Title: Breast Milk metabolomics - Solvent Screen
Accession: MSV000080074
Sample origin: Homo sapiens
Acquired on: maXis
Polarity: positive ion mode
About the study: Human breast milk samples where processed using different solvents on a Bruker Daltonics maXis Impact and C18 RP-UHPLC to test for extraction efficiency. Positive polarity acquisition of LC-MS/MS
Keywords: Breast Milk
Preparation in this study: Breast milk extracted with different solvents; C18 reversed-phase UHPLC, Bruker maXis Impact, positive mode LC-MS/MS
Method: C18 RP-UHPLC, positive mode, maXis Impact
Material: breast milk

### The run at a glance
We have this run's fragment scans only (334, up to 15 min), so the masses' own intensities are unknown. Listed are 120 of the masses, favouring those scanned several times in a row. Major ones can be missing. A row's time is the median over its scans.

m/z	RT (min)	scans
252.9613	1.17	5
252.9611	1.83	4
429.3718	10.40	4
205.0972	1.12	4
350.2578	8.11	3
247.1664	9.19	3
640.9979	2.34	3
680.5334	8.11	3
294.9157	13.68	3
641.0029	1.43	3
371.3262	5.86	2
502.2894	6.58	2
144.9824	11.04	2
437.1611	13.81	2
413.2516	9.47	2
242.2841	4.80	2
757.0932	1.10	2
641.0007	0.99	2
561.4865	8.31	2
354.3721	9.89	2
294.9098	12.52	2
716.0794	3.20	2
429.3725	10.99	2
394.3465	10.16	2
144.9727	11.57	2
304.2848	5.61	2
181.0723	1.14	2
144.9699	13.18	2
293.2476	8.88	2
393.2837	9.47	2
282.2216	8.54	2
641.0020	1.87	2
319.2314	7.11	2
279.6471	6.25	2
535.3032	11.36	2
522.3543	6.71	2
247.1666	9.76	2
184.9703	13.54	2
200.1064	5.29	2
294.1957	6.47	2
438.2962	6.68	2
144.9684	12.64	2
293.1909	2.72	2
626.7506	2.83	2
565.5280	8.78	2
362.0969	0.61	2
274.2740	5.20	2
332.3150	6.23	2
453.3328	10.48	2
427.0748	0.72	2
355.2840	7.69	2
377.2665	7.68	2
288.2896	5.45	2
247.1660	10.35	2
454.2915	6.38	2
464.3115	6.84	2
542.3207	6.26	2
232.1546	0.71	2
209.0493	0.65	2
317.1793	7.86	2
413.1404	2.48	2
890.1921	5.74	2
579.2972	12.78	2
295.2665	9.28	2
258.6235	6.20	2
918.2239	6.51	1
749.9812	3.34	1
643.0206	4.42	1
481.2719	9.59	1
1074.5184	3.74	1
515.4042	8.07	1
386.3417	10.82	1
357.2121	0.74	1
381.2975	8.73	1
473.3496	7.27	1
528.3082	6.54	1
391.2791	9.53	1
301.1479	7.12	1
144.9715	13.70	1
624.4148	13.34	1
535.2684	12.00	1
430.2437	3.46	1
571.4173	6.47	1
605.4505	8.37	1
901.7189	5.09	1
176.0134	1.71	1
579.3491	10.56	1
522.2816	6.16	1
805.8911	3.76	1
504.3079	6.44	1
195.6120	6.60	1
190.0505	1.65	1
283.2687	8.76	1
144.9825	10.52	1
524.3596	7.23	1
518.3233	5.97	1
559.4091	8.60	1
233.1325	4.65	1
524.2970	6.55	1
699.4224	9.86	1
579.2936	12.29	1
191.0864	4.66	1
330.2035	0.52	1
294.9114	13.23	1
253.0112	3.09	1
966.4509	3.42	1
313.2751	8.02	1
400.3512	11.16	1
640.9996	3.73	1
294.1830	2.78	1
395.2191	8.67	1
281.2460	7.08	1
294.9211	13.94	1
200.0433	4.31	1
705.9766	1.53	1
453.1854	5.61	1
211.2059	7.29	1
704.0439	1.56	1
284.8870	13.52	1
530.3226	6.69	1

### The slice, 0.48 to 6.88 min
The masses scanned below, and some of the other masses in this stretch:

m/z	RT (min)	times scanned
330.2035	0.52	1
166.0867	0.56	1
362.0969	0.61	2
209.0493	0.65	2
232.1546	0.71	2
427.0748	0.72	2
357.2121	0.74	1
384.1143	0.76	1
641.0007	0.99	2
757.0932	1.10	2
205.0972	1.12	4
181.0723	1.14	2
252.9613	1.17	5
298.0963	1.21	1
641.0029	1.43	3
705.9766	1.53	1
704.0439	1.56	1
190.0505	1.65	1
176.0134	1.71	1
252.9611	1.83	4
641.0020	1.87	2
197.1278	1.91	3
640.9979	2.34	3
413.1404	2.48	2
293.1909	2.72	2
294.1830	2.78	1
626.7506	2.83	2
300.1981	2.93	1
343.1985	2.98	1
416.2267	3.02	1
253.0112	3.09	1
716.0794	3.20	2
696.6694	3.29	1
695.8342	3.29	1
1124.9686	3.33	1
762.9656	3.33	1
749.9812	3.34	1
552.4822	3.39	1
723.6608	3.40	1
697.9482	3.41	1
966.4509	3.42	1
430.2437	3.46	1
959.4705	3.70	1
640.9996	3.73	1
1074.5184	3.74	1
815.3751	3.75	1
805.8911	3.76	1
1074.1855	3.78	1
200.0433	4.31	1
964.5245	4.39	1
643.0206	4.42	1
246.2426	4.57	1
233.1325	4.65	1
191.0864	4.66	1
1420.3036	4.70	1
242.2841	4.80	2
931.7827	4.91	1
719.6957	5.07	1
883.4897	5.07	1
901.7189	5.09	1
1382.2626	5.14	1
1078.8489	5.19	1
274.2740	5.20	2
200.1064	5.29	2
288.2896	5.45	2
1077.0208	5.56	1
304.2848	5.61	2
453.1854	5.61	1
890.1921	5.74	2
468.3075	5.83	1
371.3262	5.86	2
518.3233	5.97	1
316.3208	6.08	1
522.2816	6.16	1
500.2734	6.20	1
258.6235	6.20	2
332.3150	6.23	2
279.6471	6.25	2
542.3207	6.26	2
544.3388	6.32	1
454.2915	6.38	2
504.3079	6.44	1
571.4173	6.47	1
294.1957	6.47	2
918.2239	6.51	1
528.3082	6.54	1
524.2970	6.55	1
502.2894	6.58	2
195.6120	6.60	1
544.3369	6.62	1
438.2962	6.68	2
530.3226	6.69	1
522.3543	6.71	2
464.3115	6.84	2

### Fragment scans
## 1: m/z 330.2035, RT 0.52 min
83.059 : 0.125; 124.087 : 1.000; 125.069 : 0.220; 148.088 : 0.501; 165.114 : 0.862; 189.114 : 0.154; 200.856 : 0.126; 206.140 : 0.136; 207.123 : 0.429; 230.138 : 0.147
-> Ranked ion formulas (unconfirmed): C15H28N3O5+ 0.09. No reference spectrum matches.

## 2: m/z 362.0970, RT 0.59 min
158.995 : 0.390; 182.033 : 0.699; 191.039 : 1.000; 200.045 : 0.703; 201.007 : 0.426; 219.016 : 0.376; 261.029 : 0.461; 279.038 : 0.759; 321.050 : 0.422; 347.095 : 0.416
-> Mass differences fit C6H10O5 to 200.045, C6H12O6 to 182.033. No confident formula. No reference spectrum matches.

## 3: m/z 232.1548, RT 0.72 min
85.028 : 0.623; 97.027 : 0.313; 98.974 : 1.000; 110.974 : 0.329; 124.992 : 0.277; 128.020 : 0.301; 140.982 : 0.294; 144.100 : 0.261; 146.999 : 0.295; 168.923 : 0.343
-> Tentative composition C11H22NO4+. This scan alone may not settle the call. Some main peaks are unassigned, so the spectrum may be mixed.

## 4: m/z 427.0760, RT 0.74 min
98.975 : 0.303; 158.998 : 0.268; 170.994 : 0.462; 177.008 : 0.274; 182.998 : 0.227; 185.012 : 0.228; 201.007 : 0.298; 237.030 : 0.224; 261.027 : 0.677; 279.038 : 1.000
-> No confident formula. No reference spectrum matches.

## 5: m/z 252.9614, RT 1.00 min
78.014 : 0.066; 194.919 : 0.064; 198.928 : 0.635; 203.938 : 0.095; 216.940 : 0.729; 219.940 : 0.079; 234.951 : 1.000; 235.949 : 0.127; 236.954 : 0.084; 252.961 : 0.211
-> Likely inorganic or metal-containing ion. (p = 0.80)

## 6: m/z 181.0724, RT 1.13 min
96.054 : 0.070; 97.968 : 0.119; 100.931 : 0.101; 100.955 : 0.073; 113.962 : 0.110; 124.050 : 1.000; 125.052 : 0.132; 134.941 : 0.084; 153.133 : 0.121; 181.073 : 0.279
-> Tentatively Theophylline, Cn1c(=O)c2[nH]cnc2n(C)c1=O (C7H8N4O2, [M+H]+). (p = 0.56).
Assigned peaks:
  96.054 C4H6N3+ (loss of C3H3NO2)
  124.050 C5H6N3O+ (loss of C2H3NO)
  181.073 C7H9N4O2+ (precursor)
Chance of each structure for C7H8N4O2 [M+H]+:
  Theophylline, Cn1c(=O)c2[nH]cnc2n(C)c1=O (56%)
  Cn1c2ncnc-2c(O)n(C)c1=O (11%)
  something else (33%)

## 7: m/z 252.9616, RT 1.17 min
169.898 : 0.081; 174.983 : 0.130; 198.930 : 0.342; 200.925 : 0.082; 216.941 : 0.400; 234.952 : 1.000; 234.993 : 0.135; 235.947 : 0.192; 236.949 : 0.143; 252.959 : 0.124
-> Likely inorganic or metal-containing ion. This scan alone may not settle the call. (p = 0.74)

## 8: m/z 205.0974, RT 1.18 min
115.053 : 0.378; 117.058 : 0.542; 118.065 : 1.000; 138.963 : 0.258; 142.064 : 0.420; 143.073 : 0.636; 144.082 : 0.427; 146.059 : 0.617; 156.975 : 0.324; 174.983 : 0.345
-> C11H13N2O2+; most likely C11H12N2O2 as [M+H]+. No structure assigned.

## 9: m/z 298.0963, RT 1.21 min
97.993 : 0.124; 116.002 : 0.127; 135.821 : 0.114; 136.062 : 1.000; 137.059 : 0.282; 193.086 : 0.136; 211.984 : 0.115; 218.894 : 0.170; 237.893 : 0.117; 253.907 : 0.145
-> C11H16N5O3S+; most likely C11H15N5O3S as [M+H]+. No structure assigned. This scan alone may not settle the call. (p = 0.72).
Assigned peaks:
  136.062 C5H6N5+ (loss of C6H10O3S)
  137.059 C8H9O2+ (loss of C3H7N5OS)

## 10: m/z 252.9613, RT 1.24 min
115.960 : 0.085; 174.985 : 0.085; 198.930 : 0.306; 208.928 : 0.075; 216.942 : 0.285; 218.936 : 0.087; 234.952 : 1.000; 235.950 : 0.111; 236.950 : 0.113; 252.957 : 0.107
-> Likely inorganic or metal-containing ion. This scan alone may not settle the call. (p = 0.77)

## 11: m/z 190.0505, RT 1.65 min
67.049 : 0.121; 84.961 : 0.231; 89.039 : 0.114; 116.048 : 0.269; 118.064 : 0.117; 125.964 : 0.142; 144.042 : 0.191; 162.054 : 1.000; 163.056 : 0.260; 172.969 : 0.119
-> C10H8NO3+; most likely C10H7NO3 as [M+H]+. No structure assigned.

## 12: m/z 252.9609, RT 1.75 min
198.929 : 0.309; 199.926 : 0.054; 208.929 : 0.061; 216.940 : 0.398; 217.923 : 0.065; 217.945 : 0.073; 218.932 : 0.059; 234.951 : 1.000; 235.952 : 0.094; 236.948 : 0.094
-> Likely inorganic or metal-containing ion. (p = 0.80)

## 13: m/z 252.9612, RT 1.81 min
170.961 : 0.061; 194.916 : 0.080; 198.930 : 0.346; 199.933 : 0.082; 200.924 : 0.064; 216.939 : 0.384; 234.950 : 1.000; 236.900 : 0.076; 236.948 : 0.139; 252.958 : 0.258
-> Likely inorganic or metal-containing ion. (p = 0.80)

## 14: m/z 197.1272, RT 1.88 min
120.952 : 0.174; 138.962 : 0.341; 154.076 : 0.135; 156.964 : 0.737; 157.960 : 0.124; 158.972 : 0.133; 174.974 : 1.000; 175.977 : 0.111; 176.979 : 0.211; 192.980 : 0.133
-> No confident formula. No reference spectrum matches.

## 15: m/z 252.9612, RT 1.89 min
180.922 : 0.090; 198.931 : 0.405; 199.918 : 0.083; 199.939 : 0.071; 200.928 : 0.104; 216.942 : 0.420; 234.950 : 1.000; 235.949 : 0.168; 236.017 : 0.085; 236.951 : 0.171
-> Likely inorganic or metal-containing ion. This scan alone may not settle the call. (p = 0.66)

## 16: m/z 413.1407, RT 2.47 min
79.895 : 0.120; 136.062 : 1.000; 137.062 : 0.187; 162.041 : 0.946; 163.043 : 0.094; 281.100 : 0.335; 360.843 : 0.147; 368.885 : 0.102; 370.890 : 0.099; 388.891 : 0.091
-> Tentatively N6-Threonylcarbamoyladenosine, CC(O)C(NC(=O)Nc1ncnc2c1ncn2C1OC(CO)C(O)C1O)C(=O)O (C15H20N6O8, [M+H]+). (p = 0.60). Class: Purine nucleosides.
Assigned peaks:
  136.062 C5H6N5+
  281.100 C10H13N6O4+ (loss of C5H8O4)
Chance of each structure for C15H20N6O8 [M+H]+:
  N6-Threonylcarbamoyladenosine, CC(O)C(NC(=O)Nc1ncnc2c1ncn2C1OC(CO)C(O)C1O)C(=O)O (60%)
  CC(O)C(NC(=O)Nc1ncnc2c1ncn2C1(CO)OCC(O)C1O)C(=O)O (6%)
  CC(O)C(NC(=O)Nc1nc2cncnc2n1C1OC(CO)C(O)C1O)C(=O)O (4%)
  CC(O)C(NC(=O)Nc1ncnc2c1ncn2C1(O)COC(CO)C1O)C(=O)O (3%)
  something else (27%)

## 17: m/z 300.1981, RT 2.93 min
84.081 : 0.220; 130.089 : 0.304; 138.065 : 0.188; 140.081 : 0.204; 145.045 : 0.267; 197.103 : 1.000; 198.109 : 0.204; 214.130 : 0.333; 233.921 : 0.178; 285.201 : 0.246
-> Small ions: 84.081 C5H10N+. Often a marker: 84.081 (lysine or pipecolate immonium); isomers are possible. No confident formula. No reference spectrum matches.

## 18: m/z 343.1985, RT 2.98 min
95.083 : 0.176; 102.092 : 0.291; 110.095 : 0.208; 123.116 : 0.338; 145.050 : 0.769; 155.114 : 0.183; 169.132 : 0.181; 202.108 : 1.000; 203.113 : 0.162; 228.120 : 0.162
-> No confident formula. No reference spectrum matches.

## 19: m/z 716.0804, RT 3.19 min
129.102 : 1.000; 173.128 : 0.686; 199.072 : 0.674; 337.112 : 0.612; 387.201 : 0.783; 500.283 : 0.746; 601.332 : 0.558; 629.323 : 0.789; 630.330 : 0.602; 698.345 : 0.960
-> No confident formula. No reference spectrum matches.

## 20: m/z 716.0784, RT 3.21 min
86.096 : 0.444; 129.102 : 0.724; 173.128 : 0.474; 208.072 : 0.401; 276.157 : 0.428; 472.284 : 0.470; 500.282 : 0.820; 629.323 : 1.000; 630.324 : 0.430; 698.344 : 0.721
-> Small ions: 86.096 C5H12N+. Often a marker: 86.096 (leucine or isoleucine immonium); isomers are possible. No confident formula. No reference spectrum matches.

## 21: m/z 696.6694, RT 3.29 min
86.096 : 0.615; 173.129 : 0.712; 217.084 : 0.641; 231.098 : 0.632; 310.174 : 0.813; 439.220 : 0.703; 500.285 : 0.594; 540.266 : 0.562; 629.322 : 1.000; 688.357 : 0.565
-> Small ions: 86.096 C5H12N+. Often a marker: 86.096 (leucine or isoleucine immonium); isomers are possible. No confident formula. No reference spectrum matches.

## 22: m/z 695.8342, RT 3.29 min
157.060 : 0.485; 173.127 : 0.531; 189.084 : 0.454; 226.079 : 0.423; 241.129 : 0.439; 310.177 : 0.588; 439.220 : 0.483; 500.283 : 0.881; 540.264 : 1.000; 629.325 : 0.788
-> No confident formula. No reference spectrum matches.

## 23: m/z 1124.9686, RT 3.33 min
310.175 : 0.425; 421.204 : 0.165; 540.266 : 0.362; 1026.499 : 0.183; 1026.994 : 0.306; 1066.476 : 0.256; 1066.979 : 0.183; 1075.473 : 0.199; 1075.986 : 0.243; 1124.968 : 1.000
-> Mass differences fit H3PO4 to 1026.994. No confident formula. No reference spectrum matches.

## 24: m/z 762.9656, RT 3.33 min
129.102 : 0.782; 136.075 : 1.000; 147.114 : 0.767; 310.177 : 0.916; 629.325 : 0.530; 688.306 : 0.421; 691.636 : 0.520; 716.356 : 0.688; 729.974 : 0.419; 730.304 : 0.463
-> No confident formula. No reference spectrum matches.

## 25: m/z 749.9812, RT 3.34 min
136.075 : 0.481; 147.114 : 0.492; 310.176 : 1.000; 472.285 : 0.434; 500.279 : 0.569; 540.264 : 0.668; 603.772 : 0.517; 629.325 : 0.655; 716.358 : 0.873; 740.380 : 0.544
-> No confident formula. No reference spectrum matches.

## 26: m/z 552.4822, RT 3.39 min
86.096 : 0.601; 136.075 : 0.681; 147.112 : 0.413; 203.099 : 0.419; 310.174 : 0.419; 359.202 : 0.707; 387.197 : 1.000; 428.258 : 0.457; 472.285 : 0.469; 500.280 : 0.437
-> Small ions: 86.096 C5H12N+. Often a marker: 86.096 (leucine or isoleucine immonium); isomers are possible. No confident formula. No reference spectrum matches.

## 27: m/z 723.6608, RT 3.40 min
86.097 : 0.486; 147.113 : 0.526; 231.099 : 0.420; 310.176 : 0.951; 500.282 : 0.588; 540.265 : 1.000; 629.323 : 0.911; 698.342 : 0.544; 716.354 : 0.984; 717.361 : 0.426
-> Small ions: 86.097 C5H12N+. Often a marker: 86.097 (leucine or isoleucine immonium); isomers are possible. No confident formula. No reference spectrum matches.

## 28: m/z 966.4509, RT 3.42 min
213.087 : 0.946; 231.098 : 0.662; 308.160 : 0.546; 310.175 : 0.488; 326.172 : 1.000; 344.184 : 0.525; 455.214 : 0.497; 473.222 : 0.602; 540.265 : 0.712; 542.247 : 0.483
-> No confident formula. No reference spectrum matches.

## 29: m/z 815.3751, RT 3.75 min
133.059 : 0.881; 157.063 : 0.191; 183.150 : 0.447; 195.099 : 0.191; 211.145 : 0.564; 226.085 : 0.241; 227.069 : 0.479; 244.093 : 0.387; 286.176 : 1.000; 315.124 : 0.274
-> No confident formula. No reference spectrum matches.

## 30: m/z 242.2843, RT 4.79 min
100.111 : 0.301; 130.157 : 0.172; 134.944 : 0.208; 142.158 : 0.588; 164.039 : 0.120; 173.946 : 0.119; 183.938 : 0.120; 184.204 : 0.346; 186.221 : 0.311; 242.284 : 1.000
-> Ion formula C16H36N+; adduct and structure open. Some main peaks are unassigned, so the spectrum may be mixed.

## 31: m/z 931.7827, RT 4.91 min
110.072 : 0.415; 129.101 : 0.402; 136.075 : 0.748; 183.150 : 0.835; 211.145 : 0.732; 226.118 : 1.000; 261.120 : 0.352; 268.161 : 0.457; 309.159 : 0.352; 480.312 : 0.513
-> No confident formula. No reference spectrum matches.

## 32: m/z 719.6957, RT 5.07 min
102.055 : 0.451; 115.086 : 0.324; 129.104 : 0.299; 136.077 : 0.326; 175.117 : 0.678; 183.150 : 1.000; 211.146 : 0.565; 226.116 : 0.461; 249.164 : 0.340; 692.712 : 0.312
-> Small ions: 115.086 C5H11N2O+, 102.055 C4H8NO2+. No confident formula. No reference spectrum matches.

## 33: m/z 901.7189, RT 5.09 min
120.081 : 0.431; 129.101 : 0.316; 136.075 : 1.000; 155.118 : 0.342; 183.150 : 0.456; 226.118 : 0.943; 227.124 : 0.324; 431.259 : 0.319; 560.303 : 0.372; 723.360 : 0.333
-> No confident formula. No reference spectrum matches.

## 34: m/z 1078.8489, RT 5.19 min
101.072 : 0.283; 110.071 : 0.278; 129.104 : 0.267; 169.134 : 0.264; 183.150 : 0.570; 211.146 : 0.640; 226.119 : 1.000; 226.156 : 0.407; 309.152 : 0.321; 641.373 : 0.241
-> Small ions: 129.104 C6H13N2O+, 101.072 C4H9N2O+. No confident formula. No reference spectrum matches.

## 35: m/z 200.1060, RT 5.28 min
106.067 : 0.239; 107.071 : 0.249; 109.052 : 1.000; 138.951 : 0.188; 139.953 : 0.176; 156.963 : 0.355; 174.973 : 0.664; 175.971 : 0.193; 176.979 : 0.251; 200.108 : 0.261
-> Ion formula C13H14NO+; adduct and structure open. This scan alone may not settle the call. Some main peaks are unassigned, so the spectrum may be mixed.

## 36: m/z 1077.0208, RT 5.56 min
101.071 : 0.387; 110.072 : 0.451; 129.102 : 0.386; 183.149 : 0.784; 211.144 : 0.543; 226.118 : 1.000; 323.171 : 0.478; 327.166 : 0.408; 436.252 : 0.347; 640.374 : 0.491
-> Small ions: 101.071 C4H9N2O+. No confident formula. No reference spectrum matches.

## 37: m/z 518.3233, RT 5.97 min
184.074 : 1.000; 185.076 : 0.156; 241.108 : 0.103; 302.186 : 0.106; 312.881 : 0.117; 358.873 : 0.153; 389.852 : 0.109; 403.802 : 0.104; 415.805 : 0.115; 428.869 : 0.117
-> Tentative composition C26H49NO7P+.

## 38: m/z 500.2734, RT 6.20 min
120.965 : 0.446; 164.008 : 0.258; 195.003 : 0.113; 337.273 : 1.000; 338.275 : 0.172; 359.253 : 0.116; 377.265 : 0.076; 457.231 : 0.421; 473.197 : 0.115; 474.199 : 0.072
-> Likely the lipid LPE 18:2 (C23H44NO7P, [M+Na]+). (p = 0.89).
Assigned peaks:
  164.008 C2H8NNaO4P+
  195.003 C3H9NaO6P+
  359.253 C21H36NaO3+ (loss of C2H8NO4P)
  377.265 C21H38NaO4+ (loss of C2H6NO3P)
  457.231 C21H39NaO7P+ (loss of C2H5N)

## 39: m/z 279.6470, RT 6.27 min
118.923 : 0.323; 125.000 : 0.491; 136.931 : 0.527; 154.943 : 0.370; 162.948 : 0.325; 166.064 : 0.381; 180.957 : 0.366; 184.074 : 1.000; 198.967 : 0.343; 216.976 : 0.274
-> No confident formula. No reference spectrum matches.

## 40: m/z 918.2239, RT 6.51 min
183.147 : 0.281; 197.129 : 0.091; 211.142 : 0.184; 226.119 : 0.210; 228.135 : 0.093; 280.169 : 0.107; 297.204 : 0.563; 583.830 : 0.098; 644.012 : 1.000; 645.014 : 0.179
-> No confident formula. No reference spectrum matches.

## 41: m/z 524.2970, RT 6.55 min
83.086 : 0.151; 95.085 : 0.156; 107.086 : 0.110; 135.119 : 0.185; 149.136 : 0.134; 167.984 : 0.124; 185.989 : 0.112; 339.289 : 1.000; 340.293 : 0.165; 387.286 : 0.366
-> A weak lead: LPS 18:1, C24H46NO9P, [M+H]+. (p = 0.58).
Assigned peaks:
  83.086 C6H11+
  95.085 C7H11+
  107.086 C8H11+
  339.289 C21H39O3+ (loss of C3H8NO6P)

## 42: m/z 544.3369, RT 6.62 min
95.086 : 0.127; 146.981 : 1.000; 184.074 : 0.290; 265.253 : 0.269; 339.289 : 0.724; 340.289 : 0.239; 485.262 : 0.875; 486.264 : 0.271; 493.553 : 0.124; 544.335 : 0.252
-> Tentative composition C28H51NO7P+.

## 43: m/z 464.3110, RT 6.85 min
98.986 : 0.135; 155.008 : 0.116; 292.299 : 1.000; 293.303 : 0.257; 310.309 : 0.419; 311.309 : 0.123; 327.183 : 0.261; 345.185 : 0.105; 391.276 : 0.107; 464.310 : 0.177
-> A weak lead: LPE O-18:2, C23H46NO6P, [M+H]+. (p = 0.56).
Assigned peaks:
  292.299 C20H38N+ (loss of C3H9O6P)
  310.309 C20H40NO+ (loss of C3H7O5P)
  464.310 C23H47NO6P+ (precursor)

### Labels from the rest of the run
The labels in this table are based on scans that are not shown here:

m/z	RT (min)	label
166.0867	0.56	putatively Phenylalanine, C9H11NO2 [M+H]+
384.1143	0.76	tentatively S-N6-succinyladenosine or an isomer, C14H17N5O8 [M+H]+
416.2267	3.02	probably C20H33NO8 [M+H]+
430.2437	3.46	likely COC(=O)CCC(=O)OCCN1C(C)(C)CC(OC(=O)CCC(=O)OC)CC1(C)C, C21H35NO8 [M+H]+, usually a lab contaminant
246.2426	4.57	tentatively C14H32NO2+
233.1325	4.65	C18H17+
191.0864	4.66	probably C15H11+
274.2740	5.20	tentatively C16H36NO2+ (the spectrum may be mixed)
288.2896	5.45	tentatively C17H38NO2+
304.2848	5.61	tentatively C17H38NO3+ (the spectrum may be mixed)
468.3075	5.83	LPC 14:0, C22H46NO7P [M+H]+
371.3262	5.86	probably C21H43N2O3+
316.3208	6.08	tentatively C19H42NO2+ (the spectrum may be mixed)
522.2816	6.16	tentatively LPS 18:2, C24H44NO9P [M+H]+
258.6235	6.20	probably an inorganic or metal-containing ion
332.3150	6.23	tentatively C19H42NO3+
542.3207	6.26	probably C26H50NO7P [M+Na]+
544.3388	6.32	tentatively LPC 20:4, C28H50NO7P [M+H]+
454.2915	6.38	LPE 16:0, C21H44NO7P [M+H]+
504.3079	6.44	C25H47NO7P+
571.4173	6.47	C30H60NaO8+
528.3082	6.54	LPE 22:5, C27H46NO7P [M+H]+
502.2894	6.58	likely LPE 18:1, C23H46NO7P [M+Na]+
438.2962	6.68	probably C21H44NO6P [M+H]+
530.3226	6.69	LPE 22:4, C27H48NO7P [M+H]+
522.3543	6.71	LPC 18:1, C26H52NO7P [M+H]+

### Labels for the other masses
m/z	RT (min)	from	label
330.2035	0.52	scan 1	unknown
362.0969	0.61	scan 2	unknown
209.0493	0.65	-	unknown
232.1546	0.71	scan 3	tentatively C11H22NO4+ (the spectrum may be mixed)
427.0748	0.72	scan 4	unknown
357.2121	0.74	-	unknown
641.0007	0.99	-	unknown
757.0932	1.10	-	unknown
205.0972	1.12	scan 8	probably C11H12N2O2 [M+H]+
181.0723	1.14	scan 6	tentatively Theophylline, C7H8N4O2 [M+H]+
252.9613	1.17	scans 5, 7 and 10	probably an inorganic or metal-containing ion
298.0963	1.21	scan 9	probably C11H15N5O3S [M+H]+
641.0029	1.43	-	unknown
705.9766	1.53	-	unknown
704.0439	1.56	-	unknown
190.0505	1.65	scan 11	probably C10H7NO3 [M+H]+
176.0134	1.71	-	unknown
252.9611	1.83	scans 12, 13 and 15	probably an inorganic or metal-containing ion
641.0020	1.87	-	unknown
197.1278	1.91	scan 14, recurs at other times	unknown (perhaps background, or a peak's tail)
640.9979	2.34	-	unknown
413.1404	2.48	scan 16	tentatively N6-Threonylcarbamoyladenosine, C15H20N6O8 [M+H]+
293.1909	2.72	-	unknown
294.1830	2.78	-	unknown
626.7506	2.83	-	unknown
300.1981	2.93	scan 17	unknown
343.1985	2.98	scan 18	unknown
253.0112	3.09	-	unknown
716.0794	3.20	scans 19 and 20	unknown
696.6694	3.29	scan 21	unknown
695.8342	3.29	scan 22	unknown
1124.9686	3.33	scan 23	unknown
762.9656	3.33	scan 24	unknown
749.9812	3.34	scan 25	unknown
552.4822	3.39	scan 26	unknown
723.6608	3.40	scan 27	unknown
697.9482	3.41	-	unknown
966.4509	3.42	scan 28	unknown
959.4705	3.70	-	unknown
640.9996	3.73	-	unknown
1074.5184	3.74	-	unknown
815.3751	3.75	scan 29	unknown
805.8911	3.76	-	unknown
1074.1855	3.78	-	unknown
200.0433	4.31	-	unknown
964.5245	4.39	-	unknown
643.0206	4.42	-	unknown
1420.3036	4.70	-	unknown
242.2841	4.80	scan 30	probably C16H36N+ (the spectrum may be mixed)
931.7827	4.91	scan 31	unknown
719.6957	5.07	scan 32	unknown
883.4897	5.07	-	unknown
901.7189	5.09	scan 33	unknown
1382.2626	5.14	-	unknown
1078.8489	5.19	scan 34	unknown
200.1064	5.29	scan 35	probably C13H14NO+ (the spectrum may be mixed)
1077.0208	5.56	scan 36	unknown
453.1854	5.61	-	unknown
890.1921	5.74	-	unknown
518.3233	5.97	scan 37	tentatively C26H49NO7P+
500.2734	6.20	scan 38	likely LPE 18:2, C23H44NO7P [M+Na]+
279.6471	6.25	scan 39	unknown
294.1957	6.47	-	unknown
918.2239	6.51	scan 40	unknown
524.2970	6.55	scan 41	tentatively LPS 18:1, C24H46NO9P [M+H]+
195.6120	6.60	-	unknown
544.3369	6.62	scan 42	tentatively C28H51NO7P+
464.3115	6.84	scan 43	tentatively LPE O-18:2, C23H46NO6P [M+H]+